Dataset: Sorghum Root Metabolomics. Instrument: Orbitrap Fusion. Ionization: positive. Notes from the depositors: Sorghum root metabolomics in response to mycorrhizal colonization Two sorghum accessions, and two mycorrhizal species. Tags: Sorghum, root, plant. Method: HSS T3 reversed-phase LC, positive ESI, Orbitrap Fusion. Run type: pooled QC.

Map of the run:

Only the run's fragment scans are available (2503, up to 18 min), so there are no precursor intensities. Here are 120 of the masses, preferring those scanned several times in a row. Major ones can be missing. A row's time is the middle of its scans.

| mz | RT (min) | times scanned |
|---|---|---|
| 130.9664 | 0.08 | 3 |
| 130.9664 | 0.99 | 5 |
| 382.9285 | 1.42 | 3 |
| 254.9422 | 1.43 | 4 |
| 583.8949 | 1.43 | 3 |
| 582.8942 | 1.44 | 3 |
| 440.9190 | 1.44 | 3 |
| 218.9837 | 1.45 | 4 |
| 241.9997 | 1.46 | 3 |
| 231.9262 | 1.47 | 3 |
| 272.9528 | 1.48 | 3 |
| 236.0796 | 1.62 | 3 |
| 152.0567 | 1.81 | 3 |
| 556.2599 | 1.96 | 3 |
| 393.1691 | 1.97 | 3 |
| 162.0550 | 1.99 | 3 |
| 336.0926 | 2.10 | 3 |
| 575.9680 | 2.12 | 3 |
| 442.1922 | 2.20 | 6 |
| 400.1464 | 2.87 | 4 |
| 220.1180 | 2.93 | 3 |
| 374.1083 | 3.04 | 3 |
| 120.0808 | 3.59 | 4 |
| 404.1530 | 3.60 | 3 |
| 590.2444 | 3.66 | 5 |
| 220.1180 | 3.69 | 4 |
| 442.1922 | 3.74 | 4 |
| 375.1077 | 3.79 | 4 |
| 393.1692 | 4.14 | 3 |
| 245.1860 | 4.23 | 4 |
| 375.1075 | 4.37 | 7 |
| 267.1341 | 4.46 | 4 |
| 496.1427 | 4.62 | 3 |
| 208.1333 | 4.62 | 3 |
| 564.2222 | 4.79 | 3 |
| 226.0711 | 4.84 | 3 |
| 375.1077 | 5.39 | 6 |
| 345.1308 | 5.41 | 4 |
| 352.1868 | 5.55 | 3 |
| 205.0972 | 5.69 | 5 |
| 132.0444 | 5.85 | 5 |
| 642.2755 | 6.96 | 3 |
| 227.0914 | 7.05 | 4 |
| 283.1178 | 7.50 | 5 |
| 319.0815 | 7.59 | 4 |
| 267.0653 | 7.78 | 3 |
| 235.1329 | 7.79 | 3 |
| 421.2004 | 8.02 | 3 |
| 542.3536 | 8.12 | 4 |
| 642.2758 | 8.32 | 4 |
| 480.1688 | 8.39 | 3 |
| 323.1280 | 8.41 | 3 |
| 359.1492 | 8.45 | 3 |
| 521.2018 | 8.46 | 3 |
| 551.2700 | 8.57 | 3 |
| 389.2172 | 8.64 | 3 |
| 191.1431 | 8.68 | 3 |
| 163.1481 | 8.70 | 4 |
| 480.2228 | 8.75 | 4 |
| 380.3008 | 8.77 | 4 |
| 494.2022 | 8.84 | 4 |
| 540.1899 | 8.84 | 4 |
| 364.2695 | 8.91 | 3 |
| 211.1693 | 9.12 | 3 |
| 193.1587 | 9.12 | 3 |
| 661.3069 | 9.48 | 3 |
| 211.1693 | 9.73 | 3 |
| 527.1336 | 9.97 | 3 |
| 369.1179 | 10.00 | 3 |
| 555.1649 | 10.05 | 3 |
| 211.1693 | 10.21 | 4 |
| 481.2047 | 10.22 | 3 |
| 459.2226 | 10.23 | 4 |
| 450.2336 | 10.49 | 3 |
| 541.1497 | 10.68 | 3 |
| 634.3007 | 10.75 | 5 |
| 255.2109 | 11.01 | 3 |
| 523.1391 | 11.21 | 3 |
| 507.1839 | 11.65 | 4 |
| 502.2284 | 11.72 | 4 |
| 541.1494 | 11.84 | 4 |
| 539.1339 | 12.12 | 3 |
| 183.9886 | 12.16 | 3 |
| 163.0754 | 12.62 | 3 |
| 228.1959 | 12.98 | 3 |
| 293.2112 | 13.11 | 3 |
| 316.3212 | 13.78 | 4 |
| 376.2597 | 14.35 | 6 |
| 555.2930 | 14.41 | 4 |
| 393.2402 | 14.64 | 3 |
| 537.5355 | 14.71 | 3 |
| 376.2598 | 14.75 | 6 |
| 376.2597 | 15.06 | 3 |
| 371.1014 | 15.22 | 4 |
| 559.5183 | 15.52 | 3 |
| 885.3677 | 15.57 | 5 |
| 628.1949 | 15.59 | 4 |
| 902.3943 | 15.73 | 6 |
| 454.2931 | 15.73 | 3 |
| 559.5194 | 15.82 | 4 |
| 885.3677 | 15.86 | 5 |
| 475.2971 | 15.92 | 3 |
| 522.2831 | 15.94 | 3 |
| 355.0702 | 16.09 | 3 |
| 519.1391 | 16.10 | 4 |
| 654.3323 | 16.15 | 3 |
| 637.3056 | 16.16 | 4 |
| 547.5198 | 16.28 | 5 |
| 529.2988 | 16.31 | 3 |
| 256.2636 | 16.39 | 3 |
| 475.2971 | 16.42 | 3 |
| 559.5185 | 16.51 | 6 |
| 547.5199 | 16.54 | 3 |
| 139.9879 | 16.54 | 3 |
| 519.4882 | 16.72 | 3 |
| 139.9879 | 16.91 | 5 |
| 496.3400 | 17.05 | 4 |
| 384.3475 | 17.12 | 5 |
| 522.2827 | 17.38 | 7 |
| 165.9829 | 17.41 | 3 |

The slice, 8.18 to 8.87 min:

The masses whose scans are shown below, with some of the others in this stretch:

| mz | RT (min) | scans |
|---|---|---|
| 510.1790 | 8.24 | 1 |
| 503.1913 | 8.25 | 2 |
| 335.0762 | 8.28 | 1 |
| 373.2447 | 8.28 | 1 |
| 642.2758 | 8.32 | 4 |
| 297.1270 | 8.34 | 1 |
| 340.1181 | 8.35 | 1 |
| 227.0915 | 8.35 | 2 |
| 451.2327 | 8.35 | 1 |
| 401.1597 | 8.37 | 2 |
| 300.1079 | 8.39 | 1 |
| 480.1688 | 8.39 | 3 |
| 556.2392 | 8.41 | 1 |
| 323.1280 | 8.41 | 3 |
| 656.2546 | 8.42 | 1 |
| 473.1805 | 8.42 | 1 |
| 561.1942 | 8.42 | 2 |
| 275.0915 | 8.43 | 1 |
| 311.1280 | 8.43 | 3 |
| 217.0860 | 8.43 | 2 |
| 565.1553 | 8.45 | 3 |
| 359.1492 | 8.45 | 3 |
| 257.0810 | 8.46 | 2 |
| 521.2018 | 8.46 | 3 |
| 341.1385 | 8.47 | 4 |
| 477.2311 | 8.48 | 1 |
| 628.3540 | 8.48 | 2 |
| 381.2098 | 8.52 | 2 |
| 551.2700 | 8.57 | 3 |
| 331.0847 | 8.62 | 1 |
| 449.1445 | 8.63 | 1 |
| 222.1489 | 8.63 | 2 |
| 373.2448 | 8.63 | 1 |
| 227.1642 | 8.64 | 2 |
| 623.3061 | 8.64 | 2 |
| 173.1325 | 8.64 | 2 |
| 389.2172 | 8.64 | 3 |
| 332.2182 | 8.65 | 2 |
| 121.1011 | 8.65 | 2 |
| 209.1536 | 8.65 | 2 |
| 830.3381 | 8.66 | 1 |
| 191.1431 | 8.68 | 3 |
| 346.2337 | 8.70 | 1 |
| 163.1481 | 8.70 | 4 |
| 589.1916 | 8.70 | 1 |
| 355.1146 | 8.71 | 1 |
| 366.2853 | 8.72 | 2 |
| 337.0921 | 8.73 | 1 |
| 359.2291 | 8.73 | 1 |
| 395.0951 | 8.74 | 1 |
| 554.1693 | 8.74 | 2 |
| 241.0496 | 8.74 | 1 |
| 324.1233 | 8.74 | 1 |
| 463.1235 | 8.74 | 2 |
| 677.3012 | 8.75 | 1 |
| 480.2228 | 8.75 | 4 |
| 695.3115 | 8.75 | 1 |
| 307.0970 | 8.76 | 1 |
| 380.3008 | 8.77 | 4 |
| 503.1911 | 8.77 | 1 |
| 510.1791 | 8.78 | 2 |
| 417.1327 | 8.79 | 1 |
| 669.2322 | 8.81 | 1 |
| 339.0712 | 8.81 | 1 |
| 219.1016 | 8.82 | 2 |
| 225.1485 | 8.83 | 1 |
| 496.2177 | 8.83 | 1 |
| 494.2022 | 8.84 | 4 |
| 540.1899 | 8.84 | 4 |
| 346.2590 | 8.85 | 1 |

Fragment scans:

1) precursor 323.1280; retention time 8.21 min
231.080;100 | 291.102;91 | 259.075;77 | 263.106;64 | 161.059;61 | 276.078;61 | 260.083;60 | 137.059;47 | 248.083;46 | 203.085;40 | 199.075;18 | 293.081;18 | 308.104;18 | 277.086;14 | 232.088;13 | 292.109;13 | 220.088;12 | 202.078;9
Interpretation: Ion formula C20H19O4+; adduct and structure open. Estimated probability 1.00.
Assigned peaks:
  308.104 C19H16O4+•
  292.109 C19H16O3+•
  276.078 C18H12O3+•
  263.106 C18H15O2+ (C2H4O2 lost)
  260.083 C18H12O2+•
  259.075 C18H11O2+
  248.083 C17H12O2+•
  232.088 C17H12O+•
  231.080 C17H11O+ (C3H8O3 lost)
  220.088 C16H12O+•
  203.085 C16H11+
  199.075 C13H11O2+
  161.059 C10H9O2+
  137.059 C8H9O2+

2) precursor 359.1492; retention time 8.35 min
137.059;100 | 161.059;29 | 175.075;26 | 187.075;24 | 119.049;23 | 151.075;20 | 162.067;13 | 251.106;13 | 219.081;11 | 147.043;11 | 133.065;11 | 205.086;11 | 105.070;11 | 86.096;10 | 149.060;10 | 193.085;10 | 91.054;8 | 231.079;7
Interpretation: Best formula C20H22O6 as [M+H]+; not identified further.
Assigned peaks:
  251.106 C17H15O2+
  231.079 C17H11O+
  205.086 C12H13O3+
  193.085 C11H13O3+
  187.075 C12H11O2+
  175.075 C11H11O2+
  162.067 C10H10O2+•
  161.059 C10H9O2+
  151.075 C9H11O2+
  149.060 C9H9O2+
  147.043 C9H7O2+
  137.059 C8H9O2+
  133.065 C9H9O+
  119.049 C8H7O+
  105.070 C8H9+
  91.054 C7H7+

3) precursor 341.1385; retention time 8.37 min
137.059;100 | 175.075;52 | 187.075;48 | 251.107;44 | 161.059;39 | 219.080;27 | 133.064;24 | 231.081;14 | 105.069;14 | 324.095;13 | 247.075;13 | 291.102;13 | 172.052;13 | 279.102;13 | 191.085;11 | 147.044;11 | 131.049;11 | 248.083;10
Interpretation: Ion formula C20H21O5+; adduct and structure open. Estimated probability 1.00.
Assigned peaks:
  248.083 C17H12O2+•
  231.081 C17H11O+
  219.080 C16H11O+
  191.085 C15H11+
  187.075 C12H11O2+
  175.075 C11H11O2+
  172.052 C11H8O2+•
  161.059 C10H9O2+
  147.044 C9H7O2+
  137.059 C8H9O2+
  133.064 C9H9O+
  131.049 C9H7O+
  105.069 C8H9+
Possible structures for C20H22O6 [M+H-H2O]+ (probability):
  Dehydrodiconiferyl alcohol, COc1cc(C2Oc3c(OC)cc(C=CCO)cc3C2CO)ccc1O (0.09)
  COc1cc(C2Oc3cc(C=CCO)cc(OC)c3C2CO)ccc1O (0.03)
  none of these (0.88)

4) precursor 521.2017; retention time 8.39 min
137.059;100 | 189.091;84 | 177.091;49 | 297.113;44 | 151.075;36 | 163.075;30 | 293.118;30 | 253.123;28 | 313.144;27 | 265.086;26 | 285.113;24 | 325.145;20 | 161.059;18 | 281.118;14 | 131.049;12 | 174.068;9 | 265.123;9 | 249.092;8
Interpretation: Ion formula C26H33O11+; adduct and structure open. A better scan would help confirm this. Estimated probability 0.98.
Assigned peaks:
  189.091 C12H13O2+
  177.091 C11H13O2+
  163.075 C10H11O2+
  161.059 C10H9O2+
  151.075 C9H11O2+
  137.059 C8H9O2+
  131.049 C9H7O+

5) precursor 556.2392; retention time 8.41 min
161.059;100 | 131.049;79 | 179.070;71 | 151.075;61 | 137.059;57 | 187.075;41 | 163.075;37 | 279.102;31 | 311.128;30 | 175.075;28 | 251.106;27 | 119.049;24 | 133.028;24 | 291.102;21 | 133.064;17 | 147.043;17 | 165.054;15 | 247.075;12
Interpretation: Tentatively COc1cc(C(OC2OC(CO)C(O)C(O)C2O)C(CO)Oc2ccc(C=CCO)cc2OC)ccc1O or a related isomer (C26H34O12, [M+NH4]+). Estimated probability 0.53.
Assigned peaks:
  251.106 C17H15O2+
  247.075 C17H11O2+
  187.075 C12H11O2+
  179.070 C10H11O3+
  175.075 C11H11O2+
  165.054 C9H9O3+
  163.075 C10H11O2+
  161.059 C10H9O2+
  151.075 C9H11O2+
  147.043 C9H7O2+
  137.059 C8H9O2+
  133.064 C9H9O+
  133.028 C8H5O2+
  131.049 C9H7O+
  119.049 C8H7O+

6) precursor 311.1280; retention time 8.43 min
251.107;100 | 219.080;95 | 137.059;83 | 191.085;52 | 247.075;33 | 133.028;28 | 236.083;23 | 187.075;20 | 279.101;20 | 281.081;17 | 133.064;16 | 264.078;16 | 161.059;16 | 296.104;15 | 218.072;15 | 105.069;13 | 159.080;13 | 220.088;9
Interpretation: Ion formula C19H19O4+; adduct and structure open. Estimated probability 1.00.
Assigned peaks:
  281.081 C17H13O4+ (C2H6 lost)
  279.101 C18H15O3+ (CH4O lost)
  264.078 C17H12O3+•
  251.107 C17H15O2+ (C2H4O2 lost)
  247.075 C17H11O2+
  236.083 C16H12O2+•
  219.080 C16H11O+ (C3H8O3 lost)
  218.072 C16H10O+•
  191.085 C15H11+
  187.075 C12H11O2+
  161.059 C10H9O2+
  159.080 C11H11O+
  137.059 C8H9O2+
  133.064 C9H9O+
  133.028 C8H5O2+
  105.069 C8H9+

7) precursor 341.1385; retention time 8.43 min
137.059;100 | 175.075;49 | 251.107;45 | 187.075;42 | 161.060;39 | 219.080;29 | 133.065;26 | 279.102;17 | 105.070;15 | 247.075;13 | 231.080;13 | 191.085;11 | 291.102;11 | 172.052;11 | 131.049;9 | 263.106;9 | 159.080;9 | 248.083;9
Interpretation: Ion formula C20H21O5+; adduct and structure open. Estimated probability 1.00.
Assigned peaks:
  263.106 C18H15O2+ (C2H6O3 lost)
  251.107 C17H15O2+ (C3H6O3 lost)
  247.075 C17H11O2+
  231.080 C17H11O+
  219.080 C16H11O+
  191.085 C15H11+
  187.075 C12H11O2+
  175.075 C11H11O2+
  172.052 C11H8O2+•
  161.060 C10H9O2+
  159.080 C11H11O+
  137.059 C8H9O2+
  133.065 C9H9O+
  131.049 C9H7O+
  105.070 C8H9+
Possible structures for C20H22O6 [M+H-H2O]+ (probability):
  Dehydrodiconiferyl alcohol, COc1cc(C2Oc3c(OC)cc(C=CCO)cc3C2CO)ccc1O (0.09)
  COc1cc(C2Oc3cc(C=CCO)cc(OC)c3C2CO)ccc1O (0.03)
  none of these (0.88)

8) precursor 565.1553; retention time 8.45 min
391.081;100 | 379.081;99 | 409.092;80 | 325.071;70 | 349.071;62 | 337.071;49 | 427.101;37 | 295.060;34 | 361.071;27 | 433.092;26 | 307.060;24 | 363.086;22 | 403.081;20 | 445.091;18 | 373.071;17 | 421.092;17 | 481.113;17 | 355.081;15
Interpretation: Ion formula C26H29O14+; adduct and structure open. Some main peaks are unassigned, so the spectrum may be mixed.

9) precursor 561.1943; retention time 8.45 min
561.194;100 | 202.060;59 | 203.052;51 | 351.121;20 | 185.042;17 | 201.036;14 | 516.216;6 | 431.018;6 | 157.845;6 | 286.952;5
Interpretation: Comes out with scan 5, and the two masses fit one molecule, C26H34O12, as [M+NH4]+ there and [M+Na]+ here. Tentatively COc1cc(C(OC2OC(CO)C(O)C(O)C2O)C(CO)Oc2ccc(C=CCO)cc2OC)ccc1O or a related isomer (C26H34O12, [M+Na]+). Estimated probability 0.53. Likely class: Organooxygen compounds.
Assigned peaks:
  561.194 C26H34NaO12+ precursor
  203.052 C6H12NaO6+
  202.060 C10H11NaO3+•
  201.036 C6H10NaO6+
  185.042 C6H10NaO5+
Possible structures for C26H34O12 [M+Na]+ (probability):
  COc1cc(C(OC2OC(CO)C(O)C(O)C2O)C(CO)Oc2ccc(C=CCO)cc2OC)ccc1O (0.23)
  COc1ccc(C(OC2OC(CO)C(O)C(O)C2O)C(CO)Oc2ccc(C=CCO)cc2OC)cc1O (0.10)
  Citrusin A, COc1cc(C=CCO)ccc1OC(CO)C(O)c1ccc(OC2OC(CO)C(O)C(O)C2O)c(OC)c1 (0.06)
  COc1cc(C(O)C(COC2OC(CO)C(O)C(O)C2O)Oc2ccc(C=CCO)cc2OC)ccc1O (0.05)
  none of these (0.56)

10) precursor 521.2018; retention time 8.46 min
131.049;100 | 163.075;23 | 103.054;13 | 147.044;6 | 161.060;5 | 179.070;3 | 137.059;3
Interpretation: Ion formula C26H33O11+; adduct and structure open. Estimated probability 1.00.
Assigned peaks:
  163.075 C10H11O2+
  161.060 C10H9O2+
  147.044 C9H7O2+
  131.049 C9H7O+
  103.054 C8H7+

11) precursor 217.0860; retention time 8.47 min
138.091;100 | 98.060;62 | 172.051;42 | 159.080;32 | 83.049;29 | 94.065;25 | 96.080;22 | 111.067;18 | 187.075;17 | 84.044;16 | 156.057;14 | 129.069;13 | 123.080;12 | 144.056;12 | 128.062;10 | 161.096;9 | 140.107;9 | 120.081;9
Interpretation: Best ion formula, uncertain: C13H13O3+. Some main peaks are unassigned, so the spectrum may be mixed.

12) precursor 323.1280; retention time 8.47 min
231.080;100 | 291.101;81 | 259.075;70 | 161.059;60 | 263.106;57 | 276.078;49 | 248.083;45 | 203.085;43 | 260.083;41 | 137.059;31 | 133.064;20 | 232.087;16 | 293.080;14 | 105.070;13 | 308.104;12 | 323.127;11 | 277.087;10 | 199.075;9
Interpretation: Ion formula C20H19O4+; adduct and structure open. Estimated probability 1.00.
Assigned peaks:
  323.127 C20H19O4+ precursor
  308.104 C19H16O4+•
  293.080 C18H13O4+ (C2H6 lost)
  291.101 C19H15O3+ (CH4O lost)
  263.106 C18H15O2+ (C2H4O2 lost)
  260.083 C18H12O2+•
  259.075 C18H11O2+
  248.083 C17H12O2+•
  232.087 C17H12O+•
  231.080 C17H11O+ (C3H8O3 lost)
  203.085 C16H11+
  199.075 C13H11O2+
  161.059 C10H9O2+
  137.059 C8H9O2+
  133.064 C9H9O+
  105.070 C8H9+

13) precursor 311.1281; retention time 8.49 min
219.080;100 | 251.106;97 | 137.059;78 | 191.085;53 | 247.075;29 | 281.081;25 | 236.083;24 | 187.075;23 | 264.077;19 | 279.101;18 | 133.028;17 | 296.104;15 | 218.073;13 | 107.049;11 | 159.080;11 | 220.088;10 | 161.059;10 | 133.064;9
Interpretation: Ion formula C19H19O4+; adduct and structure open. Estimated probability 1.00.
Assigned peaks:
  281.081 C17H13O4+ (C2H6 lost)
  279.101 C18H15O3+ (CH4O lost)
  264.077 C17H12O3+•
  251.106 C17H15O2+ (C2H4O2 lost)
  247.075 C17H11O2+
  236.083 C16H12O2+•
  220.088 C16H12O+•
  219.080 C16H11O+ (C3H8O3 lost)
  218.073 C16H10O+•
  191.085 C15H11+
  187.075 C12H11O2+
  161.059 C10H9O2+
  159.080 C11H11O+
  137.059 C8H9O2+
  133.064 C9H9O+
  133.028 C8H5O2+
  107.049 C7H7O+

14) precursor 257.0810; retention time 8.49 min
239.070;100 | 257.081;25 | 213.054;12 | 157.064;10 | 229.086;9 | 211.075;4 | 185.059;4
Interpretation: Ion formula C15H13O4+; adduct and structure open. Estimated probability 1.00.
Assigned peaks:
  257.081 C15H13O4+ precursor
  239.070 C15H11O3+ (H2O lost)
  229.086 C14H13O3+ (CO lost)
  213.054 C13H9O3+ (C2H4O lost)
  211.075 C14H11O2+ (CH2O2 lost)
  157.064 C11H9O+

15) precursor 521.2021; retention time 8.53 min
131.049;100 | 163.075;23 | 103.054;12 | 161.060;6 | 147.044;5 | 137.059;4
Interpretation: Ion formula C26H33O11+; adduct and structure open. Estimated probability 1.00.
Assigned peaks:
  163.075 C10H11O2+
  161.060 C10H9O2+
  147.044 C9H7O2+
  137.059 C8H9O2+
  131.049 C9H7O+
  103.054 C8H7+

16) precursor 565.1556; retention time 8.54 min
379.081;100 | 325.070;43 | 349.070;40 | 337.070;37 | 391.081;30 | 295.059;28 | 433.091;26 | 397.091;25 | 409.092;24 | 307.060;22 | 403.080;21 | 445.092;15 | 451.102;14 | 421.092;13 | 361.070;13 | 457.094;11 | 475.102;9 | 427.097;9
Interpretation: Neutral formula C26H28O14 ([M+H]+); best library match Isoschaftoside, SMILES O=c1cc(-c2ccc(O)cc2)oc2c(C3OC(CO)C(O)C(O)C3O)c(O)c(C3OCC(O)C(O)C3O)c(O)c12.
Assigned peaks:
  475.102 C26H19O9+
  451.102 C24H19O9+
  433.091 C24H17O8+
  403.080 C23H15O7+
  397.091 C21H17O8+
  337.070 C19H13O6+
  325.070 C18H13O6+
  307.060 C18H11O5+
  295.059 C17H11O5+

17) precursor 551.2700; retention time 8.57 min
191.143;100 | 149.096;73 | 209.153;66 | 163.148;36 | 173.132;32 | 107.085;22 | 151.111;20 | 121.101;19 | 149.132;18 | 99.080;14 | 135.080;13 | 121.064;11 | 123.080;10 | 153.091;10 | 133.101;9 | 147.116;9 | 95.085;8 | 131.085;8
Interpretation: C25H43O13+; most likely C25H42O13 as [M+H]+. No structure assigned. Estimated probability 0.98.
Assigned peaks:
  209.153 C13H21O2+
  191.143 C13H19O+
  173.132 C13H17+
  163.148 C12H19+
  153.091 C9H13O2+
  151.111 C10H15O+
  149.132 C11H17+
  149.096 C10H13O+
  147.116 C11H15+
  135.080 C9H11O+
  133.101 C10H13+
  131.085 C10H11+
  123.080 C8H11O+
  121.101 C9H13+
  121.064 C8H9O+
  107.085 C8H11+
  99.080 C6H11O+
  95.085 C7H11+

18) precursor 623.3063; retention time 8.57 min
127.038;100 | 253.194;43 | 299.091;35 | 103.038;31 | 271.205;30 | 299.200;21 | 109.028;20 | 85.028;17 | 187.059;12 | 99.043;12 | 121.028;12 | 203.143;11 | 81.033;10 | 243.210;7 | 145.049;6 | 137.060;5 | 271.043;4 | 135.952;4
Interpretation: Ion formula C32H47O12+; adduct and structure open. Estimated probability 0.95.
Assigned peaks:
  299.200 C20H27O2+
  299.091 C17H15O5+
  271.205 C19H27O+
  253.194 C19H25+
  243.210 C18H27+
  203.143 C14H19O+
  187.059 C8H11O5+
  145.049 C6H9O4+
  137.060 C8H9O2+
  127.038 C6H7O3+
  121.028 C7H5O2+
  109.028 C6H5O2+
  103.038 C4H7O3+
  99.043 C5H7O2+
  85.028 C4H5O2+
  81.033 C5H5O+

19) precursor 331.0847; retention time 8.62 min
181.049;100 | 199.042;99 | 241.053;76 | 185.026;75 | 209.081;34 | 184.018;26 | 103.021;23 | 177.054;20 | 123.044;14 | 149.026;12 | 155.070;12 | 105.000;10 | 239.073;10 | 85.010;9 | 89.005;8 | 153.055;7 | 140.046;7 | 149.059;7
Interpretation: C14H19O7S+; most likely C14H18O7S as [M+H]+. No structure assigned. Estimated probability 0.97. Likely class: Organooxygen compounds.
Assigned peaks:
  241.053 C11H13O4S+ (C3H6O3 lost)
  239.073 C12H15O3S+ (C2H4O4 lost)
  209.081 C11H13O4+
  199.042 C9H11O3S+
  185.026 C8H9O3S+
  184.018 C8H8O3S+•
  181.049 C9H9O4+
  177.054 C10H9O3+
  155.070 C8H11O3+
  153.055 C8H9O3+
  149.059 C9H9O2+
  149.026 C5H9O3S+
  123.044 C7H7O2+
  105.000 C3H5O2S+
  103.021 C4H7OS+
  89.005 C3H5OS+
  85.010 C4H5S+
Possible structures for C14H18O7S [M+H]+ (probability):
  COc1cc(C(=O)CCSCC(O)C(=O)O)cc(OC)c1O (in silico) (0.15)
  none of these (0.85)

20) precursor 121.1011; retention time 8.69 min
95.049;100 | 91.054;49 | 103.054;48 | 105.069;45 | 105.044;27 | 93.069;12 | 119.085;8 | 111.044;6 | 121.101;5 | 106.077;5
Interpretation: Ion formula C9H13+; adduct and structure open. Some main peaks are unassigned, so the spectrum may be mixed.

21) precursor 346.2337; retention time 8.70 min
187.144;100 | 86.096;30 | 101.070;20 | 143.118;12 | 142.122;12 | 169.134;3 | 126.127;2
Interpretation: C16H32N3O5+; most likely C16H31N3O5 as [M+H]+. No structure assigned. Estimated probability 0.98. Likely class: Polypeptides.
Assigned peaks:
  187.144 C9H19N2O2+
  143.118 C7H15N2O+
  142.122 C8H16NO+
  101.070 C4H9N2O+
  86.096 C5H12N+
Possible structures for C16H31N3O5 [M+H]+ (probability):
  Thr-Ile-Leu, CCC(C)C(NC(=O)C(N)C(C)O)C(=O)NC(CC(C)C)C(=O)O (0.10)
  Thr-Ile-Ile, CCC(C)C(NC(=O)C(NC(=O)C(N)C(C)O)C(C)CC)C(=O)O (0.08)
  Thr-Leu-Ile, CCC(C)C(NC(=O)C(CC(C)C)NC(=O)C(N)C(C)O)C(=O)O (0.05)
  Thr-Leu-Leu, CC(C)CC(NC(=O)C(CC(C)C)NC(=O)C(N)C(C)O)C(=O)O (0.04)
  none of these (0.73)

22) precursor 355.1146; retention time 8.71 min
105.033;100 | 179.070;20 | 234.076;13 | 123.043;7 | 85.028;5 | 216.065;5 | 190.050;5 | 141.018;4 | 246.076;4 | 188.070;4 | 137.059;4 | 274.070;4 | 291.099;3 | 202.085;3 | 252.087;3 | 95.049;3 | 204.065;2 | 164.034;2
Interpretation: Probably not a sample metabolite as such: calcium adduct ion, CaC11H25NO9+. Estimated probability 0.58.

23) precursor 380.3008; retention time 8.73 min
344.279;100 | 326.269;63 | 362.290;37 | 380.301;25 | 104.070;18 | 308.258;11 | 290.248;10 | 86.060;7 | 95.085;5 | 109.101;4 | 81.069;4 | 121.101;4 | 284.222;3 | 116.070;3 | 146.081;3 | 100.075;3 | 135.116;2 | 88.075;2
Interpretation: C19H42NO6+; most likely C19H41NO6 as [M+H]+. No structure assigned.

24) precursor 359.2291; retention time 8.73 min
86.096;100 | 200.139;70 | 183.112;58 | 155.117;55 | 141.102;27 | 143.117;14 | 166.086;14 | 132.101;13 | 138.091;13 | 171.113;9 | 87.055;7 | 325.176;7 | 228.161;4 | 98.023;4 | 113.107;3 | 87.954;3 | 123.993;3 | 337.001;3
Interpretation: C16H31N4O5+; most likely C16H30N4O5 as [M+H]+. No structure assigned. Estimated probability 0.98. Likely class: Polypeptides.
Assigned peaks:
  200.139 C9H18N3O2+
  183.112 C9H15N2O2+
  171.113 C8H15N2O2+
  166.086 C9H12NO2+
  155.117 C8H15N2O+
  143.117 C7H15N2O+
  141.102 C7H13N2O+
  138.091 C8H12NO+
  132.101 C6H14NO2+
  87.055 C3H7N2O+
  86.096 C5H12N+

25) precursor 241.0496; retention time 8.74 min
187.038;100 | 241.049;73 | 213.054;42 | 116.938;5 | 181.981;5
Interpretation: C14H9O4+; most likely C14H8O4 as [M+H]+. No structure assigned. Estimated probability 0.83.
Assigned peaks:
  241.049 C14H9O4+ precursor
  213.054 C13H9O3+ (CO lost)
  187.038 C11H7O3+ (C3H2O lost)
Possible structures for C14H8O4 [M+H]+ (probability):
  5,8-dihydroxyanthracene-1,4-dione, O=C1C=CC(=O)c2cc3c(O)ccc(O)c3cc21 (0.22)
  O=c1oc2c3c(ccc2c2occc12)OCC=C3 (0.04)
  6-(furan-2-yloxy)naphthalene-1,4-dione, O=C1C=CC(=O)c2cc(Oc3ccco3)ccc21 (0.04)
  none of these (0.70)

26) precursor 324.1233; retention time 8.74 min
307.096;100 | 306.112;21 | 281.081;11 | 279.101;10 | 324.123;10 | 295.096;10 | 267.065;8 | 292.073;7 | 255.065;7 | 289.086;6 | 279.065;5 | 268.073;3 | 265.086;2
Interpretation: Ion formula C19H18NO4+; adduct and structure open.

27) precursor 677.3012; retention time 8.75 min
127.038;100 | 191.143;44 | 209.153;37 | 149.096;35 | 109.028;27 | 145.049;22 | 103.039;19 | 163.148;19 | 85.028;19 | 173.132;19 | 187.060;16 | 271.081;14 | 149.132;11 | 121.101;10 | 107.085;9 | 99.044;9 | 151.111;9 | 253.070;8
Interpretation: C31H49O16+; most likely C31H48O16 as [M+H]+. No structure assigned. Estimated probability 0.80.
Assigned peaks:
  271.081 C12H15O7+
  253.070 C12H13O6+
  209.153 C13H21O2+
  191.143 C13H19O+
  187.060 C8H11O5+
  173.132 C13H17+
  163.148 C12H19+
  151.111 C10H15O+
  149.132 C11H17+
  149.096 C10H13O+
  145.049 C6H9O4+
  127.038 C6H7O3+
  121.101 C9H13+
  109.028 C6H5O2+
  107.085 C8H11+
  103.039 C4H7O3+
  99.044 C5H7O2+
  85.028 C4H5O2+

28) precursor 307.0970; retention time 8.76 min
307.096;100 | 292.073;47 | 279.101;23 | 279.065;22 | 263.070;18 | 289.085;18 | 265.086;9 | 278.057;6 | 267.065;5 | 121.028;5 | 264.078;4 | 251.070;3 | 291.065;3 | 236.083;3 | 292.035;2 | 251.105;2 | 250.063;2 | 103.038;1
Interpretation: Ion formula C19H15O4+; adduct and structure open. Estimated probability 1.00.
Assigned peaks:
  307.096 C19H15O4+ precursor
  292.073 C18H12O4+•
  291.065 C18H11O4+ (CH4 lost)
  289.085 C19H13O3+ (H2O lost)
  279.101 C18H15O3+ (CO lost)
  279.065 C17H11O4+ (C2H4 lost)
  278.057 C17H10O4+•
  267.065 C16H11O4+ (C3H4 lost)
  263.070 C17H11O3+ (C2H4O lost)
  251.105 C17H15O2+ (C2O2 lost)
  251.070 C16H11O3+ (C3H4O lost)
  121.028 C7H5O2+

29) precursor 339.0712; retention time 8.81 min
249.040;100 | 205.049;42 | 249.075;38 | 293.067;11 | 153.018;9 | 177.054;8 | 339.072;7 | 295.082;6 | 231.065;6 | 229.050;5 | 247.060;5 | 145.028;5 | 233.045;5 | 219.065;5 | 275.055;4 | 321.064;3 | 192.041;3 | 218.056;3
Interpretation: C15H15O9+; most likely C15H14O9 as [M+H]+. No structure assigned.

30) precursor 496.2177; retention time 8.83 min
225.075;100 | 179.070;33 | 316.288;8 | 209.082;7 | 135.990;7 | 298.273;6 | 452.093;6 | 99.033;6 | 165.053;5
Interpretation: C24H34NO10+; most likely C24H30O10 as [M+NH4]+. No structure assigned. Estimated probability 0.90.
Assigned peaks:
  225.075 C11H13O5+
  179.070 C10H11O3+
  165.053 C9H9O3+

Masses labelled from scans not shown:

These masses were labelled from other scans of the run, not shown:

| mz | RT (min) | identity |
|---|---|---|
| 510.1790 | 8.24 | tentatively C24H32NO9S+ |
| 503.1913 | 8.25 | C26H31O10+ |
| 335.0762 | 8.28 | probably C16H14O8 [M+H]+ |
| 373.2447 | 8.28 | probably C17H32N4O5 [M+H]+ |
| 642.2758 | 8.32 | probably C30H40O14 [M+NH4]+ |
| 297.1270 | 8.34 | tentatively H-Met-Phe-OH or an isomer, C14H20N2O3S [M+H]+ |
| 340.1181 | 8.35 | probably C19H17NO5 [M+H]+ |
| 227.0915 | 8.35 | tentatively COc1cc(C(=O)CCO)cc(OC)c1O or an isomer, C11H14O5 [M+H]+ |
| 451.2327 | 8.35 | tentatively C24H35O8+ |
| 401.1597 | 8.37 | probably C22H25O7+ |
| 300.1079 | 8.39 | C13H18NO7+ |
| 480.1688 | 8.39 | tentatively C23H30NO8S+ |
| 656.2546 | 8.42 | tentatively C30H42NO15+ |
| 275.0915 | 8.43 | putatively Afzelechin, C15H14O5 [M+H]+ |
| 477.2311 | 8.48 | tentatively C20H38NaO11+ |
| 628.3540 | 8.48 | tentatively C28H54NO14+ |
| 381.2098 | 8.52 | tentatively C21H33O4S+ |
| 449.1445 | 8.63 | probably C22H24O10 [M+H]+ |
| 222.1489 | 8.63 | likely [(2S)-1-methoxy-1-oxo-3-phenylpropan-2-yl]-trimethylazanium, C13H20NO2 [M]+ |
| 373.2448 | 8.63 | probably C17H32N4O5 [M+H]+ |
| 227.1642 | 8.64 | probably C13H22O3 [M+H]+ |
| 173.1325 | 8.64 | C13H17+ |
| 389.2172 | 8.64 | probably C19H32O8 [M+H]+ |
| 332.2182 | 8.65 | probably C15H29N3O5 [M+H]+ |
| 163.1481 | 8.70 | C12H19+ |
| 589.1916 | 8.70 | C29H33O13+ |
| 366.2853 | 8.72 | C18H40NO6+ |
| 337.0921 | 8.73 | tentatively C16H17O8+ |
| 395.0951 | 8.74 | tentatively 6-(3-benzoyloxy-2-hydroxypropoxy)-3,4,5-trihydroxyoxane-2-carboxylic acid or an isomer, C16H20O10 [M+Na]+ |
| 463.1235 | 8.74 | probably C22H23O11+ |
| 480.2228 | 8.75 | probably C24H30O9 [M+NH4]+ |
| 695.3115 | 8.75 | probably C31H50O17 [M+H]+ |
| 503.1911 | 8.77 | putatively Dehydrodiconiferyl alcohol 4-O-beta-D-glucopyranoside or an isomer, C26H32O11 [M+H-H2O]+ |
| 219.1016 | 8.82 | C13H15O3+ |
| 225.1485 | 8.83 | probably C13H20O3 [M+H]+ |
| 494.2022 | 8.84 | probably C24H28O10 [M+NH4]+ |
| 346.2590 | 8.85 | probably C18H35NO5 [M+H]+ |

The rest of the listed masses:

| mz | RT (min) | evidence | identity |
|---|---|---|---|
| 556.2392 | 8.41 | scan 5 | tentatively COc1cc(C(OC2OC(CO)C(O)C(O)C2O)C(CO)Oc2ccc(C=CCO)cc2OC)ccc1O or an isomer, C26H34O12 [M+NH4]+ |
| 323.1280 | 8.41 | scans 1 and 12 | C20H19O4+ |
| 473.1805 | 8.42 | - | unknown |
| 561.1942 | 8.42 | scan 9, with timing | probably [M+Na]+ of the molecule that gives 556.2392 (C26H34O12) |
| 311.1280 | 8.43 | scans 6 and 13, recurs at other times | C19H19O4+ (perhaps background, or a peak's tail) |
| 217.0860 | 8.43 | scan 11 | tentatively C13H13O3+ (the spectrum may be mixed) |
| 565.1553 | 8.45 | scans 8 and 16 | putatively Isoschaftoside, C26H28O14 [M+H]+ |
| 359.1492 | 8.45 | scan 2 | probably C20H22O6 [M+H]+ |
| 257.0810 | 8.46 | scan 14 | C15H13O4+ |
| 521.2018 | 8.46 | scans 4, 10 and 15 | probably C26H33O11+ |
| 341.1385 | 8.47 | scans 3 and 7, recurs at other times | C20H21O5+ (perhaps background, or a peak's tail) |
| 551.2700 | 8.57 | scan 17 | probably C25H42O13 [M+H]+ |
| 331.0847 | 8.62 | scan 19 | probably C14H18O7S [M+H]+ |
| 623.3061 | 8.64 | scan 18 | C32H47O12+ |
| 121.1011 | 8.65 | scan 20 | probably C9H13+ (the spectrum may be mixed) |
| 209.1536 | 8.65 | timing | probably [M+H-H2O]+ of the molecule that gives 227.1642 (C13H22O3) |
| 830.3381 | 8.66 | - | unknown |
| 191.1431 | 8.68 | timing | probably [M+H-2H2O]+ of the molecule that gives 227.1642 (C13H22O3) |
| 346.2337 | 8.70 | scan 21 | probably C16H31N3O5 [M+H]+ |
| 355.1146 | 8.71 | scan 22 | probably a calcium adduct ion |
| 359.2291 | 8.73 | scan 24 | probably C16H30N4O5 [M+H]+ |
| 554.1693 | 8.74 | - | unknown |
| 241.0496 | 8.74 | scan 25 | probably C14H8O4 [M+H]+ |
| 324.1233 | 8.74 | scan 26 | probably C19H18NO4+ |
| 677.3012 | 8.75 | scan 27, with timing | probably [M+H-H2O]+ of the molecule that gives 695.3115 (C31H50O17) |
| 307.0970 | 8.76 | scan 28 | C19H15O4+ |
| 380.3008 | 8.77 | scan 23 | probably C19H41NO6 [M+H]+ |
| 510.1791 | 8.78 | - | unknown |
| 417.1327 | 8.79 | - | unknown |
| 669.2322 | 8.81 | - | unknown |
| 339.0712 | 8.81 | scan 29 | probably C15H14O9 [M+H]+ |
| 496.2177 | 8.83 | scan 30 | probably C24H30O10 [M+NH4]+ |
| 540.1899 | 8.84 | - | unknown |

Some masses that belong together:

- At 8.41 min, 2 masses probably come from one molecule, tentatively COc1cc(C(OC2OC(CO)C(O)C(O)C2O)C(CO)Oc2ccc(C=CCO)cc2OC)ccc1O or an isomer (C26H34O12): 556.2392 [M+NH4]+ and 561.1942 [M+Na]+.
- At 8.64 min, 3 masses probably come from one molecule, C13H22O3: 227.1642 [M+H]+, 209.1536 [M+H-H2O]+ and 191.1431 [M+H-2H2O]+.
- At 8.75 min, 2 masses probably come from one molecule, C31H50O17: 695.3115 [M+H]+ and 677.3012 [M+H-H2O]+.